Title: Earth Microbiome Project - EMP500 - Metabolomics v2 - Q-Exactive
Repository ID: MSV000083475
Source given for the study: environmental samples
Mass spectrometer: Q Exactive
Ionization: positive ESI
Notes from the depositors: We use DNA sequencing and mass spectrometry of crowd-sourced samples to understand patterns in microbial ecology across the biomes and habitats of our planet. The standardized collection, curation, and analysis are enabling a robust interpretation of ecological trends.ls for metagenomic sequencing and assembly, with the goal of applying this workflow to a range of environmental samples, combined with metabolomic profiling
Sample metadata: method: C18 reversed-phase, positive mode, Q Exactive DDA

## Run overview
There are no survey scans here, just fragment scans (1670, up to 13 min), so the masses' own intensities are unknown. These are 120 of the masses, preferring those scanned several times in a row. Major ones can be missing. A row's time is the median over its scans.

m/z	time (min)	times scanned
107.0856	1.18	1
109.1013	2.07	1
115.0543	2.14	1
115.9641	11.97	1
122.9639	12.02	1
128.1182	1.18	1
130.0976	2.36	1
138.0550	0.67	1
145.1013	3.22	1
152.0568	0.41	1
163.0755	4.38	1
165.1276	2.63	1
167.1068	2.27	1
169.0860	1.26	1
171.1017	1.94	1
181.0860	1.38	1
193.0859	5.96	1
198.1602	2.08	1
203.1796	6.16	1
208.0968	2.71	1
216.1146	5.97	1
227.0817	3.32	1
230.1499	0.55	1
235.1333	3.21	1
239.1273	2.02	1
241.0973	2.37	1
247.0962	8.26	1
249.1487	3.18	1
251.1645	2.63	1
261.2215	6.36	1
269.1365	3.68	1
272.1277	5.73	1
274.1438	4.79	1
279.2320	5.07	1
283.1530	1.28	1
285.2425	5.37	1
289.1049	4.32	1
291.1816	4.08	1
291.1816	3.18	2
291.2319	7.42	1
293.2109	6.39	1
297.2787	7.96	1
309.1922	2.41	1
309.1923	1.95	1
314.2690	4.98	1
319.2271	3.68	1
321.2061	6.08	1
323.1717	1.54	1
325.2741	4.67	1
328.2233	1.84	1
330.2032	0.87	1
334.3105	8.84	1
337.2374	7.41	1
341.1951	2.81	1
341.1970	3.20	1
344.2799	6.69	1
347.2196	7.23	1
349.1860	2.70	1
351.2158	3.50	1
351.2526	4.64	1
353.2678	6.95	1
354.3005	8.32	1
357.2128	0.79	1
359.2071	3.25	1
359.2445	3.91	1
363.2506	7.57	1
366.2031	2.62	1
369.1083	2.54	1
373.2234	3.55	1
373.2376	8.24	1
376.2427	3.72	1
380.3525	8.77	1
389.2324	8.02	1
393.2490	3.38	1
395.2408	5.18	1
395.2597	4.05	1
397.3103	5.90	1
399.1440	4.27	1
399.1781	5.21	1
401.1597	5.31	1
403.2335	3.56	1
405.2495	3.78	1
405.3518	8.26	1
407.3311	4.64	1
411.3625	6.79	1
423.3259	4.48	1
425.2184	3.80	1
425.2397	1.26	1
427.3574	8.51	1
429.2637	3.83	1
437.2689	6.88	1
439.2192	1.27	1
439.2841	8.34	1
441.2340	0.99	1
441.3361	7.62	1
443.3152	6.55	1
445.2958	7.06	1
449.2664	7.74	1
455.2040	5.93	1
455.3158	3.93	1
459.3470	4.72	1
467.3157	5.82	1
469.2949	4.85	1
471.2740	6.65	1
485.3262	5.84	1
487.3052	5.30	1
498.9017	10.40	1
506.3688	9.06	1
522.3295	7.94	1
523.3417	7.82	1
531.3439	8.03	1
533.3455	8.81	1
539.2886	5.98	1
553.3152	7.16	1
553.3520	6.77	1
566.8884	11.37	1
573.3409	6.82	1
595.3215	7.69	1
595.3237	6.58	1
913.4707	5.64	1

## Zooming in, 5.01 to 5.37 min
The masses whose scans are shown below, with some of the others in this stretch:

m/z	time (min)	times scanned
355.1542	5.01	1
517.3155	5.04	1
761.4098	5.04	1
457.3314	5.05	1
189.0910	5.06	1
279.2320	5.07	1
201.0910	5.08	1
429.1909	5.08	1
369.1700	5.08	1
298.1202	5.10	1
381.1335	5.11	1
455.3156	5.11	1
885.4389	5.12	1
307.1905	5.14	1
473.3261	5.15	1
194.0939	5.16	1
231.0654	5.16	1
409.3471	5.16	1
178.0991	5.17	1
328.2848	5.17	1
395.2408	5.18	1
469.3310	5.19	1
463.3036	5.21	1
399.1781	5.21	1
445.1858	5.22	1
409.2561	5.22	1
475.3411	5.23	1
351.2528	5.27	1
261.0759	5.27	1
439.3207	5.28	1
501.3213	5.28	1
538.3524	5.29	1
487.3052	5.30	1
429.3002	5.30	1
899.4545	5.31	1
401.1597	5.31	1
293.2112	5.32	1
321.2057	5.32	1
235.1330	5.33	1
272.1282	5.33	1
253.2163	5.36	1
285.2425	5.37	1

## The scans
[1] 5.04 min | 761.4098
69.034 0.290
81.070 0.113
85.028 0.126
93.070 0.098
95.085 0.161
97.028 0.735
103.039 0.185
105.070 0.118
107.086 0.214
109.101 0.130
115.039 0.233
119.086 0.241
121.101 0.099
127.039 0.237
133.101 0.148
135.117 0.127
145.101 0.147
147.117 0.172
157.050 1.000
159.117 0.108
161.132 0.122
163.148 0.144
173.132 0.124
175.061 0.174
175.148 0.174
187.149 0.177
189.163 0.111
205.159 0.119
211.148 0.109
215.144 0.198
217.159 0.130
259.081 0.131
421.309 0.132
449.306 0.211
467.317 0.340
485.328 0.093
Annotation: Small ions: 173.132 C13H17+, 163.148 C12H19+, 161.132 C12H17+, 159.117 C12H15+, 157.050 C7H9O4+, 145.101 C11H13+, 127.039 C6H7O3+, 119.086 C9H11+, 115.039 C5H7O3+, 109.101 C8H13+, 107.086 C8H11+, 105.070 C8H9+, 103.039 C4H7O3+, 97.028 C5H5O2+, 95.085 C7H11+, 93.070 C7H9+, 85.028 C4H5O2+, 81.070 C6H9+, 69.034 C4H5O+.

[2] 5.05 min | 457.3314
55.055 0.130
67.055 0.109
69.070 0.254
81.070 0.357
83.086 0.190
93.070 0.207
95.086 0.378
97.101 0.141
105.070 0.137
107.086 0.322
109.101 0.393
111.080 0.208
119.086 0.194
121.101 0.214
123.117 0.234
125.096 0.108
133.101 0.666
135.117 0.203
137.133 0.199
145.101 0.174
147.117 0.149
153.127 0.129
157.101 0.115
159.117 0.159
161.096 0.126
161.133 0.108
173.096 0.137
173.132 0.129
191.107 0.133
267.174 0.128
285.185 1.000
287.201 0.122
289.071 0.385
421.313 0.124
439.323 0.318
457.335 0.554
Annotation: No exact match. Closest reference: Ergosterol peroxide, CC(C)C(C)C=CC(C)C1CCC2C1(C)CCC1C23C=CC2(CC(O)CCC12C)OO3 ([M+H]+ 429.3363), shifted by +27.9949 (+CO). So [M+H]+ of C29H44O4. Treat the relationship as a lead only.
Fragment ions: 55.055 C4H7+; 67.055 C5H7+; 69.070 C5H9+; 81.070 C6H9+; 83.086 C6H11+; 93.070 C7H9+; 95.086 C7H11+; 97.101 C7H13+; 105.070 C8H9+; 107.086 C8H11+; 109.101 C8H13+; 111.080 C7H11O+; 119.086 C9H11+; 125.096 C8H13O+; 137.133 C10H17+; 145.101 C11H13+; 157.101 C12H13+; 159.117 C12H15+; 161.096 C11H13O+; 161.133 C12H17+; 173.096 C12H13O+; 173.132 C13H17+; 191.107 C12H15O2+; 457.335 precursor

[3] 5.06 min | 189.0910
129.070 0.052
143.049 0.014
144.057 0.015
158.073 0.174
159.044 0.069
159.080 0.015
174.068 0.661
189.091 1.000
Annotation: Ion formula C12H13O2+; adduct and structure open.
Fragment ions: 129.070 C10H9+ (C2H4O2 lost); 158.073 C11H10O+•; 159.044 C10H7O2+ (C2H6 lost); 174.068 C11H10O2+•; 189.091 precursor

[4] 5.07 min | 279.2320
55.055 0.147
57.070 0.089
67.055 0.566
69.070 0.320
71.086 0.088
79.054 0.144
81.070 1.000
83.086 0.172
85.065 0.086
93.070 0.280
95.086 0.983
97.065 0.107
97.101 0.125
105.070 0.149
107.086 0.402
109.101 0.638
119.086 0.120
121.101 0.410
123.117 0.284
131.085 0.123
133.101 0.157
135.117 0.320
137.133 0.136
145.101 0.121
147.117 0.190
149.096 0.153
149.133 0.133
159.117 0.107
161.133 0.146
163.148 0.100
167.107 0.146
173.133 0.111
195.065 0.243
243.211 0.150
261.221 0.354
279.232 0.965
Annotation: Ion formula C18H31O2+; adduct and structure open. Class: Fatty Acyls.
Fragment ions: 55.055 C4H7+; 57.070 C4H9+; 67.055 C5H7+; 69.070 C5H9+; 71.086 C5H11+; 79.054 C6H7+; 81.070 C6H9+; 83.086 C6H11+; 85.065 C5H9O+; 93.070 C7H9+; 95.086 C7H11+; 97.065 C6H9O+; 97.101 C7H13+; 105.070 C8H9+; 107.086 C8H11+; 109.101 C8H13+; 119.086 C9H11+; 131.085 C10H11+; 137.133 C10H17+; 145.101 C11H13+; 149.096 C10H13O+; 149.133 C11H17+; 161.133 C12H17+; 163.148 C12H19+; 167.107 C10H15O2+; 243.211 C18H27+ (2 H2O lost); 261.221 C18H29O+ (H2O lost); 279.232 precursor

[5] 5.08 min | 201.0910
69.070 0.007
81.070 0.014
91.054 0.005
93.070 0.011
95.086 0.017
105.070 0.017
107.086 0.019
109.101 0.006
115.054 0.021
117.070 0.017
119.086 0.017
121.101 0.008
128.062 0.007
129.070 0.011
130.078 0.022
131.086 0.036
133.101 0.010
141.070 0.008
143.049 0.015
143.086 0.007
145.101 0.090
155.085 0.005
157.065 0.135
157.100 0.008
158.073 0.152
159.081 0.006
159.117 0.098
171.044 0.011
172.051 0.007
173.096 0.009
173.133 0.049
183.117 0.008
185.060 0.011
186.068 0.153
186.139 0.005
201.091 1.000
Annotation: Ion formula C13H13O2+; adduct and structure open. May be an in-source fragment.
Fragment ions: 69.070 C5H9+; 81.070 C6H9+; 93.070 C7H9+; 105.070 C8H9+ (C5H4O2 lost); 115.054 C9H7+ (C4H6O2 lost); 117.070 C9H9+ (C4H4O2 lost); 119.086 C9H11+ (C4H2O2 lost); 129.070 C10H9+ (C3H4O2 lost); 130.078 C10H10+•; 131.086 C10H11+ (C3H2O2 lost); 141.070 C11H9+ (C2H4O2 lost); 143.049 C10H7O+ (C3H6O lost); 143.086 C11H11+ (C2H2O2 lost); 145.101 C11H13+ (C2O2 lost); 157.065 C11H9O+ (C2H4O lost); 157.100 C12H13+ (CO2 lost); 158.073 C11H10O+•; 171.044 C11H7O2+ (C2H6 lost); 173.096 C12H13O+ (CO lost); 185.060 C12H9O2+ (CH4 lost); 186.068 C12H10O2+•; 201.091 precursor

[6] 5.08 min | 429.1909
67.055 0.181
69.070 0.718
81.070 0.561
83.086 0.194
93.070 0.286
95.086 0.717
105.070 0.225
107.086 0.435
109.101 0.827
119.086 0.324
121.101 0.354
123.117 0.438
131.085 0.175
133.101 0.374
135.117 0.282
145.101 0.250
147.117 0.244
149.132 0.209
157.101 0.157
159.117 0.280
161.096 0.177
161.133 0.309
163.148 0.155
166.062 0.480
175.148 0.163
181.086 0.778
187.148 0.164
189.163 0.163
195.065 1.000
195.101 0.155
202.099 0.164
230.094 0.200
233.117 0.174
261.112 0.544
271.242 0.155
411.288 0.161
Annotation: Best ion formula, uncertain: C24H29O7+.
Fragment ions: 67.055 C5H7+; 69.070 C5H9+; 81.070 C6H9+; 83.086 C6H11+; 93.070 C7H9+; 95.086 C7H11+; 105.070 C8H9+; 107.086 C8H11+; 109.101 C8H13+; 119.086 C9H11+; 131.085 C10H11+; 145.101 C11H13+; 149.132 C11H17+; 157.101 C12H13+; 159.117 C12H15+; 161.096 C11H13O+; 161.133 C12H17+; 163.148 C12H19+; 166.062 C9H10O3+•; 175.148 C13H19+; 181.086 C10H13O3+; 187.148 C14H19+; 189.163 C14H21+; 195.065 C10H11O4+; 195.101 C11H15O3+; 202.099 C13H14O2+•; 230.094 C14H14O3+•; 233.117 C14H17O3+; 261.112 C15H17O4+

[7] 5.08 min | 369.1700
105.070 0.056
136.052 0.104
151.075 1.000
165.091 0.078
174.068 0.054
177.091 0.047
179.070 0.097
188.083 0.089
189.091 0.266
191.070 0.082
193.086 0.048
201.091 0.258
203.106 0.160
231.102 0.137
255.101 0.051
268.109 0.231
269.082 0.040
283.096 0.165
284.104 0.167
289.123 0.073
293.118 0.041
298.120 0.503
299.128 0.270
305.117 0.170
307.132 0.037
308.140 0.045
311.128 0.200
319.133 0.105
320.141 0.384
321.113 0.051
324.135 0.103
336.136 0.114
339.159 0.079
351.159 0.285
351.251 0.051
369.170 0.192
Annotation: eudesmin, C22H26O6, [M+H-H2O]+, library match (level 2). SMILES COc1ccc(C2OCC3C(c4ccc(OC)c(OC)c4)OCC23)cc1OC No standard was run, so an isomer is possible.
Fragment ions: 136.052 C8H8O2+•; 151.075 C9H11O2+; 165.091 C10H13O2+; 177.091 C11H13O2+; 179.070 C10H11O3+; 189.091 C12H13O2+; 191.070 C11H11O3+; 193.086 C11H13O3+; 201.091 C13H13O2+; 203.106 C13H15O2+; 231.102 C14H15O3+; 255.101 C16H15O3+; 268.109 C17H16O3+•; 283.096 C17H15O4+ (C5H10O lost); 284.104 C17H16O4+•; 289.123 C20H17O2+; 298.120 C18H18O4+•; 299.128 C18H19O4+ (C4H6O lost); 305.117 C20H17O3+; 307.132 C20H19O3+ (C2H6O2 lost); 311.128 C19H19O4+ (C3H6O lost); 319.133 C21H19O3+; 320.141 C21H20O3+•; 324.135 C20H20O4+•; 336.136 C21H20O4+•; 339.159 C21H23O4+ (CH2O lost); 351.159 C22H23O4+ (H2O lost); 369.170 precursor

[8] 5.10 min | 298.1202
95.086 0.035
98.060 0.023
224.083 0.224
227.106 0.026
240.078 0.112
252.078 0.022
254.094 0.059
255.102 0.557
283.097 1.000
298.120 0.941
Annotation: Tentative formulas, best first: C14H21NO4P+, score 0.62. If right, neutral C14H20NO4P, [M+H]+. Assuming C14H21NO4P+: assigned product ions: 254.094 C12H17NO3P+, 240.078 C11H15NO3P+.

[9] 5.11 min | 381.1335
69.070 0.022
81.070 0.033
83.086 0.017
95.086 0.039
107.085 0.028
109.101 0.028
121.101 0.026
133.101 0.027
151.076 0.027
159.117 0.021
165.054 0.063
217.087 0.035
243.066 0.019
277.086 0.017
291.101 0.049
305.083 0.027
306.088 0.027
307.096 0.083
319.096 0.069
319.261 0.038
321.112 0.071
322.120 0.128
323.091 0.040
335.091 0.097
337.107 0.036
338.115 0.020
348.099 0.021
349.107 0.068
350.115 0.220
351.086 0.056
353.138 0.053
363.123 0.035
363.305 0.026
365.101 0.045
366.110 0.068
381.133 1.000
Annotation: Ion formula C22H21O6+; adduct and structure open.
Fragment ions: 69.070 C5H9+; 81.070 C6H9+; 83.086 C6H11+; 95.086 C7H11+; 107.085 C8H11+; 109.101 C8H13+; 151.076 C9H11O2+; 159.117 C12H15+; 165.054 C9H9O3+; 217.087 C13H13O3+; 243.066 C14H11O4+; 277.086 C18H13O3+; 291.101 C19H15O3+ (C3H6O3 lost); 306.088 C19H14O4+•; 307.096 C19H15O4+ (C3H6O2 lost); 319.096 C20H15O4+ (C2H6O2 lost); 321.112 C20H17O4+ (C2H4O2 lost); 322.120 C20H18O4+•; 323.091 C19H15O5+ (C3H6O lost); 335.091 C20H15O5+ (C2H6O lost); 337.107 C20H17O5+ (C2H4O lost); 349.107 C21H17O5+ (CH4O lost); 350.115 C21H18O5+•; 351.086 C20H15O6+ (C2H6 lost); 353.138 C21H21O5+ (CO lost); 363.123 C22H19O5+ (H2O lost); 365.101 C21H17O6+ (CH4 lost); 366.110 C21H18O6+•; 381.133 precursor

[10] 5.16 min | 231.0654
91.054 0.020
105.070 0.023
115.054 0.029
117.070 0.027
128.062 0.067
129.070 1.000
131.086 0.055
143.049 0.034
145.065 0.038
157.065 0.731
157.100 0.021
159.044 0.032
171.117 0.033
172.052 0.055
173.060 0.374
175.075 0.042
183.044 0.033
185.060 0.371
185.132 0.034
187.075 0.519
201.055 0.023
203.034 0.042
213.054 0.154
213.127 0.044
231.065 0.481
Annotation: Ion formula C13H11O4+; adduct and structure open.
Fragment ions: 129.070 C10H9+; 131.086 C10H11+ (C3O4 lost); 157.065 C11H9O+ (C2H2O3 lost); 173.060 C11H9O2+ (C2H2O2 lost); 175.075 C11H11O2+ (C2O2 lost); 185.060 C12H9O2+ (CH2O2 lost); 187.075 C12H11O2+ (CO2 lost); 203.034 C11H7O4+ (C2H4 lost); 213.054 C13H9O3+ (H2O lost); 231.065 precursor
Structure candidates, most likely first: O=C1OCC2C1Cc1cc3c(cc1C2O)OCO3 as [M+H-H2O]+ 29%; O=C1OCC2Cc3cc4c(cc3C=C12)OCO4 as [M+H]+ (in silico) 5%; other 66%

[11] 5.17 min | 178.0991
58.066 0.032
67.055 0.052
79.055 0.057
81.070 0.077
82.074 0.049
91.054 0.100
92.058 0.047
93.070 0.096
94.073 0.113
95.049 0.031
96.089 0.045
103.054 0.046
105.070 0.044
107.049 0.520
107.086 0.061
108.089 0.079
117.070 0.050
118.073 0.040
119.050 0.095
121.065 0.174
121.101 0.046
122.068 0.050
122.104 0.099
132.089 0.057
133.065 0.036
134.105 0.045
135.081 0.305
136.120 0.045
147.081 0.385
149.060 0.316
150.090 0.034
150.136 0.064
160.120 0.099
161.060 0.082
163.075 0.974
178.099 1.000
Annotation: Small ions: 107.049 C7H7O+, 93.070 C7H9+, 91.054 C7H7+, 81.070 C6H9+, 79.055 C6H7+, 67.055 C5H7+. Tentative formulas, best first: C7H17NO2P+, score 0.83.

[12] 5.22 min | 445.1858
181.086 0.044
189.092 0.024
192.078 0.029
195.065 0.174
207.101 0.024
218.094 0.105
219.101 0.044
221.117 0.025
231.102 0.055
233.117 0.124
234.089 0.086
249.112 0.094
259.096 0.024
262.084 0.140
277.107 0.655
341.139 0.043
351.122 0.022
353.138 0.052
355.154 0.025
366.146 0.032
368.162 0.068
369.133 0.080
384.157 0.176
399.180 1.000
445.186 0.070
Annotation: Ion formula C24H29O8+; adduct and structure open.
Fragment ions: 181.086 C10H13O3+; 195.065 C10H11O4+; 218.094 C13H14O3+•; 219.101 C13H15O3+; 231.102 C14H15O3+; 233.117 C14H17O3+; 249.112 C14H17O4+; 262.084 C14H14O5+•; 277.107 C15H17O5+; 341.139 C20H21O5+; 353.138 C21H21O5+ (C3H8O3 lost); 369.133 C21H21O6+ (C3H8O2 lost); 384.157 C22H24O6+•; 399.180 C23H27O6+ (CH2O2 lost); 445.186 precursor

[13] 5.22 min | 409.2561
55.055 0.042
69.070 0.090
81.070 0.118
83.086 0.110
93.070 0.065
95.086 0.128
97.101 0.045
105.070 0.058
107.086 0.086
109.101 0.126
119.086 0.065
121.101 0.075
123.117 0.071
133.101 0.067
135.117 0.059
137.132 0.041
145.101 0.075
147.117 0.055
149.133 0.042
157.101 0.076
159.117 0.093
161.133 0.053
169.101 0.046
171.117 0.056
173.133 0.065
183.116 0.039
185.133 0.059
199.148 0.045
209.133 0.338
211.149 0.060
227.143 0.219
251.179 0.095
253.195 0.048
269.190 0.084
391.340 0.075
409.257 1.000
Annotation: Ion formula C21H38NaO6+; adduct and structure open. This ion alone may not settle the call.
Fragment ions: 55.055 C4H7+; 69.070 C5H9+; 81.070 C6H9+; 83.086 C6H11+; 93.070 C7H9+; 95.086 C7H11+; 97.101 C7H13+; 105.070 C8H9+; 107.086 C8H11+; 109.101 C8H13+; 119.086 C9H11+; 137.132 C10H17+; 145.101 C11H13+; 149.133 C11H17+; 157.101 C12H13+; 159.117 C12H15+; 161.133 C12H17+; 169.101 C13H13+; 171.117 C13H15+; 173.133 C13H17+; 183.116 C14H15+; 185.133 C14H17+; 199.148 C15H19+; 209.133 C16H17+; 211.149 C16H19+; 251.179 C19H23+; 253.195 C19H25+; 269.190 C19H25O+; 409.257 precursor

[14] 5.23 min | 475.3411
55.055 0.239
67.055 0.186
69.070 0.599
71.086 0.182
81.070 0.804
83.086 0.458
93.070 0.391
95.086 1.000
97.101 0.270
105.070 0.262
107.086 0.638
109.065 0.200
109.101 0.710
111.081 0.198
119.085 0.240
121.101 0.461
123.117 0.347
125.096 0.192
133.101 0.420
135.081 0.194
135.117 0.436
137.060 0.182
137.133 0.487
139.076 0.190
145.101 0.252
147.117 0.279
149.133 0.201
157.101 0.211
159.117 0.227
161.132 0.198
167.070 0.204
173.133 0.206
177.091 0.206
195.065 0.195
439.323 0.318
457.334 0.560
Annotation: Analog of Ergosterol peroxide (CC(C)C(C)C=CC(C)C1CCC2C1(C)CCC1C23C=CC2(CC(O)CCC12C)OO3); mass difference +46.0055, +CH2O2. Ion C29H47O5+, neutral C29H46O5. Treat the relationship as a lead only.
Fragment ions: 55.055 C4H7+; 67.055 C5H7+; 69.070 C5H9+; 81.070 C6H9+; 83.086 C6H11+; 93.070 C7H9+; 95.086 C7H11+; 97.101 C7H13+; 105.070 C8H9+; 107.086 C8H11+; 109.101 C8H13+; 119.085 C9H11+; 135.081 C9H11O+; 137.133 C10H17+; 139.076 C8H11O2+; 145.101 C11H13+; 149.133 C11H17+; 157.101 C12H13+; 159.117 C12H15+; 161.132 C12H17+; 167.070 C9H11O3+; 173.133 C13H17+; 177.091 C11H13O2+

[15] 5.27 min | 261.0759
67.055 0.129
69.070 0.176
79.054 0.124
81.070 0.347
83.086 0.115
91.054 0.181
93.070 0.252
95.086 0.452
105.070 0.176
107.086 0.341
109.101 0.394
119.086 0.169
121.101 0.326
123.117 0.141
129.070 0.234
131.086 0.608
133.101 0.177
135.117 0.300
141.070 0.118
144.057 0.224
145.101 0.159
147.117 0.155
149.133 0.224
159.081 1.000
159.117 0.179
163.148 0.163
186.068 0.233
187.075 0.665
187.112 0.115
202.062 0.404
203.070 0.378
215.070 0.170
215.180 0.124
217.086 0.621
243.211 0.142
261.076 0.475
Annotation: Ion formula C14H13O5+; adduct and structure open.
Fragment ions: 67.055 C5H7+; 79.054 C6H7+; 81.070 C6H9+; 91.054 C7H7+; 93.070 C7H9+; 105.070 C8H9+; 129.070 C10H9+; 131.086 C10H11+; 141.070 C11H9+; 144.057 C10H8O+•; 145.101 C11H13+; 159.081 C11H11O+; 186.068 C12H10O2+•; 187.075 C12H11O2+ (C2H2O3 lost); 202.062 C12H10O3+•; 203.070 C12H11O3+ (C2H2O2 lost); 215.070 C13H11O3+ (CH2O2 lost); 217.086 C13H13O3+ (CO2 lost); 261.076 precursor

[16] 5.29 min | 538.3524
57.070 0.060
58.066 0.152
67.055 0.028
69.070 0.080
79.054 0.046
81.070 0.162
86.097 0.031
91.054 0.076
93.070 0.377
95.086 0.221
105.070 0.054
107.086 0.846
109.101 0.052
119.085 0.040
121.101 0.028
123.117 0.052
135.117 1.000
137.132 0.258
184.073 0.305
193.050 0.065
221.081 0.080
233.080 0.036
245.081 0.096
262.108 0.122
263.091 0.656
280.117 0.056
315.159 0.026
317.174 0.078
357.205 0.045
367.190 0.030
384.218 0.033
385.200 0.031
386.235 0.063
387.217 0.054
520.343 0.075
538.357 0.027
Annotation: Formula only (level 4): ion C33H48NO5+; adduct uncertain.
Fragment ions: 57.070 C4H9+; 58.066 C3H8N+; 69.070 C5H9+; 79.054 C6H7+; 81.070 C6H9+; 91.054 C7H7+; 93.070 C7H9+; 95.086 C7H11+; 105.070 C8H9+; 107.086 C8H11+; 109.101 C8H13+; 137.132 C10H17+; 193.050 C10H9O4+; 221.081 C12H13O4+; 245.081 C14H13O4+; 262.108 C14H16NO4+; 263.091 C14H15O5+; 280.117 C14H18NO5+; 317.174 C19H25O4+; 357.205 C22H29O4+; 387.217 C23H31O5+; 520.343 C33H46NO4+ (H2O lost); 538.357 precursor

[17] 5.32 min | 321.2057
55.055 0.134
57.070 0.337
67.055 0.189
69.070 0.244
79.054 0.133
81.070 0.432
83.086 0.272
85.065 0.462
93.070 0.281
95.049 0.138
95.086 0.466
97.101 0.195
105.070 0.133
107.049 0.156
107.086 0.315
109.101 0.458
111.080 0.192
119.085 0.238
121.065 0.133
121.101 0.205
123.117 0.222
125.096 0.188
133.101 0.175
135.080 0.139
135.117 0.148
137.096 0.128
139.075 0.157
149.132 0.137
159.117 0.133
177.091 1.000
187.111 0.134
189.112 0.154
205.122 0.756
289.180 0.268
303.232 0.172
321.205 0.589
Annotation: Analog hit: FA 18:3;O2 | [M+H-H2O]+ | delta +27.9949 | +CO. That gives C19H29O4+. The formula is firmer than the structure.
Fragment ions: 55.055 C4H7+; 67.055 C5H7+; 69.070 C5H9+; 79.054 C6H7+; 81.070 C6H9+; 83.086 C6H11+; 85.065 C5H9O+; 93.070 C7H9+; 95.049 C6H7O+; 95.086 C7H11+; 97.101 C7H13+; 105.070 C8H9+; 107.049 C7H7O+; 107.086 C8H11+; 109.101 C8H13+; 111.080 C7H11O+; 119.085 C9H11+; 121.065 C8H9O+; 125.096 C8H13O+; 135.080 C9H11O+; 137.096 C9H13O+; 139.075 C8H11O2+; 159.117 C12H15+; 177.091 C11H13O2+; 187.111 C13H15O+; 205.122 C13H17O2+; 321.205 precursor

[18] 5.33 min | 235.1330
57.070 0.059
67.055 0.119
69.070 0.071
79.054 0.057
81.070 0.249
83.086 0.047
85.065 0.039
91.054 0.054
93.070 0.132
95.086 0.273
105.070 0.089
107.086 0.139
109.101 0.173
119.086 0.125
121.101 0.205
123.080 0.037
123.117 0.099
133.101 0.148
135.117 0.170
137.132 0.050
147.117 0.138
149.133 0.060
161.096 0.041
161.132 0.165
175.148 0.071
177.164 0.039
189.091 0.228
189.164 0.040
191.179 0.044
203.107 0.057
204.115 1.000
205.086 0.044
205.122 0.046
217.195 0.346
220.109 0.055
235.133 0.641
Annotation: Ion formula C14H19O3+; adduct and structure open.
Fragment ions: 57.070 C4H9+; 67.055 C5H7+; 69.070 C5H9+; 79.054 C6H7+; 81.070 C6H9+; 83.086 C6H11+; 91.054 C7H7+; 93.070 C7H9+; 95.086 C7H11+; 105.070 C8H9+; 107.086 C8H11+; 109.101 C8H13+; 119.086 C9H11+; 137.132 C10H17+ (C4H2O3 lost); 149.133 C11H17+ (C3H2O3 lost); 161.096 C11H13O+ (C3H6O2 lost); 161.132 C12H17+ (C2H2O3 lost); 189.091 C12H13O2+ (C2H6O lost); 203.107 C13H15O2+ (CH4O lost); 204.115 C13H16O2+•; 205.086 C12H13O3+ (C2H6 lost); 205.122 C13H17O2+ (CH2O lost); 235.133 precursor

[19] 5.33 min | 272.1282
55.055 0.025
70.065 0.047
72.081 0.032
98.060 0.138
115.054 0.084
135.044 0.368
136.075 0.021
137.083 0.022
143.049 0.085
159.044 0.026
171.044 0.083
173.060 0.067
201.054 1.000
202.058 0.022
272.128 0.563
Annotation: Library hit: Piperyline; C16H17NO3; [M+H]+; O=C(C=CC=Cc1ccc2c(c1)OCO2)N1CCCC1. No standard was run, so an isomer is possible.
Fragment ions: 98.060 C5H8NO+ (piece *C(=O)N1CCCC1); 115.054 C9H7+; 135.044 C8H7O2+; 136.075 C8H10NO+; 143.049 C10H7O+; 159.044 C10H7O2+; 171.044 C11H7O2+; 173.060 C11H9O2+ (piece *C=CC=Cc1ccc2c(c1)OCO2); 201.054 C12H9O3+ (piece *C(=O)C=CC=Cc1ccc2c(c1)OCO2); 272.128 precursor

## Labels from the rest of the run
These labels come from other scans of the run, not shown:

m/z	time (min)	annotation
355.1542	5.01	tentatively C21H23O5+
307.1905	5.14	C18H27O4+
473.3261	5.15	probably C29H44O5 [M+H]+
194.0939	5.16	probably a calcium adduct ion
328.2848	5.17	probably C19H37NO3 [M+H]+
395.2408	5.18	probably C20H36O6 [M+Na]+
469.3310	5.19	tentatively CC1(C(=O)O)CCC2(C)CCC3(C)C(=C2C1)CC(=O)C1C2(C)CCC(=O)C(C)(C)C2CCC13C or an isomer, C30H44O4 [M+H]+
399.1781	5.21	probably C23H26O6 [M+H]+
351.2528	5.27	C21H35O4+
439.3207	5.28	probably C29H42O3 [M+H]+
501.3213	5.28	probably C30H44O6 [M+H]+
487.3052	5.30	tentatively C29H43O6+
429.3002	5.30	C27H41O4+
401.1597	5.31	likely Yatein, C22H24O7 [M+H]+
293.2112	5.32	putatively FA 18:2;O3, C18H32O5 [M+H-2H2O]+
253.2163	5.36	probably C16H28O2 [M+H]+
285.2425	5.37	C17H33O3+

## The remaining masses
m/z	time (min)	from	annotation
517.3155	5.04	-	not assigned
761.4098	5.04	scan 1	not assigned
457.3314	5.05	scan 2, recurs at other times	probably C29H44O4 [M+H]+ (perhaps background, or a peak's tail)
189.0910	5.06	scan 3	C12H13O2+
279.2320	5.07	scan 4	C18H31O2+
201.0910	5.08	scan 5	C13H13O2+
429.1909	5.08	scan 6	tentatively C24H29O7+
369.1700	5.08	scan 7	putatively eudesmin, C22H26O6 [M+H-H2O]+
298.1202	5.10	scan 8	not assigned
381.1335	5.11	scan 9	C22H21O6+
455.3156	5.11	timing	probably [M+H-H2O]+ of the molecule that gives 473.3261 (C29H44O5)
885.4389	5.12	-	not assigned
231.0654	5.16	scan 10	C13H11O4+
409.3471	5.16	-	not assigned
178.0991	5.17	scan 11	not assigned
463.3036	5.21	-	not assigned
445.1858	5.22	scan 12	C24H29O8+
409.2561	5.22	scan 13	probably C21H38NaO6+
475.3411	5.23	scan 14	C29H47O5+
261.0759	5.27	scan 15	C14H13O5+
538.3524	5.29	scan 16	C33H48NO5+
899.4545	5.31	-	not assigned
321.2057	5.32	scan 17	C19H29O4+
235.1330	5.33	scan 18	C14H19O3+
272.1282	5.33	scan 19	putatively Piperyline, C16H17NO3 [M+H]+

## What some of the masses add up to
- At 5.15 min, 2 masses probably come from one molecule, C29H44O5: 473.3261 [M+H]+ and 455.3156 [M+H-H2O]+.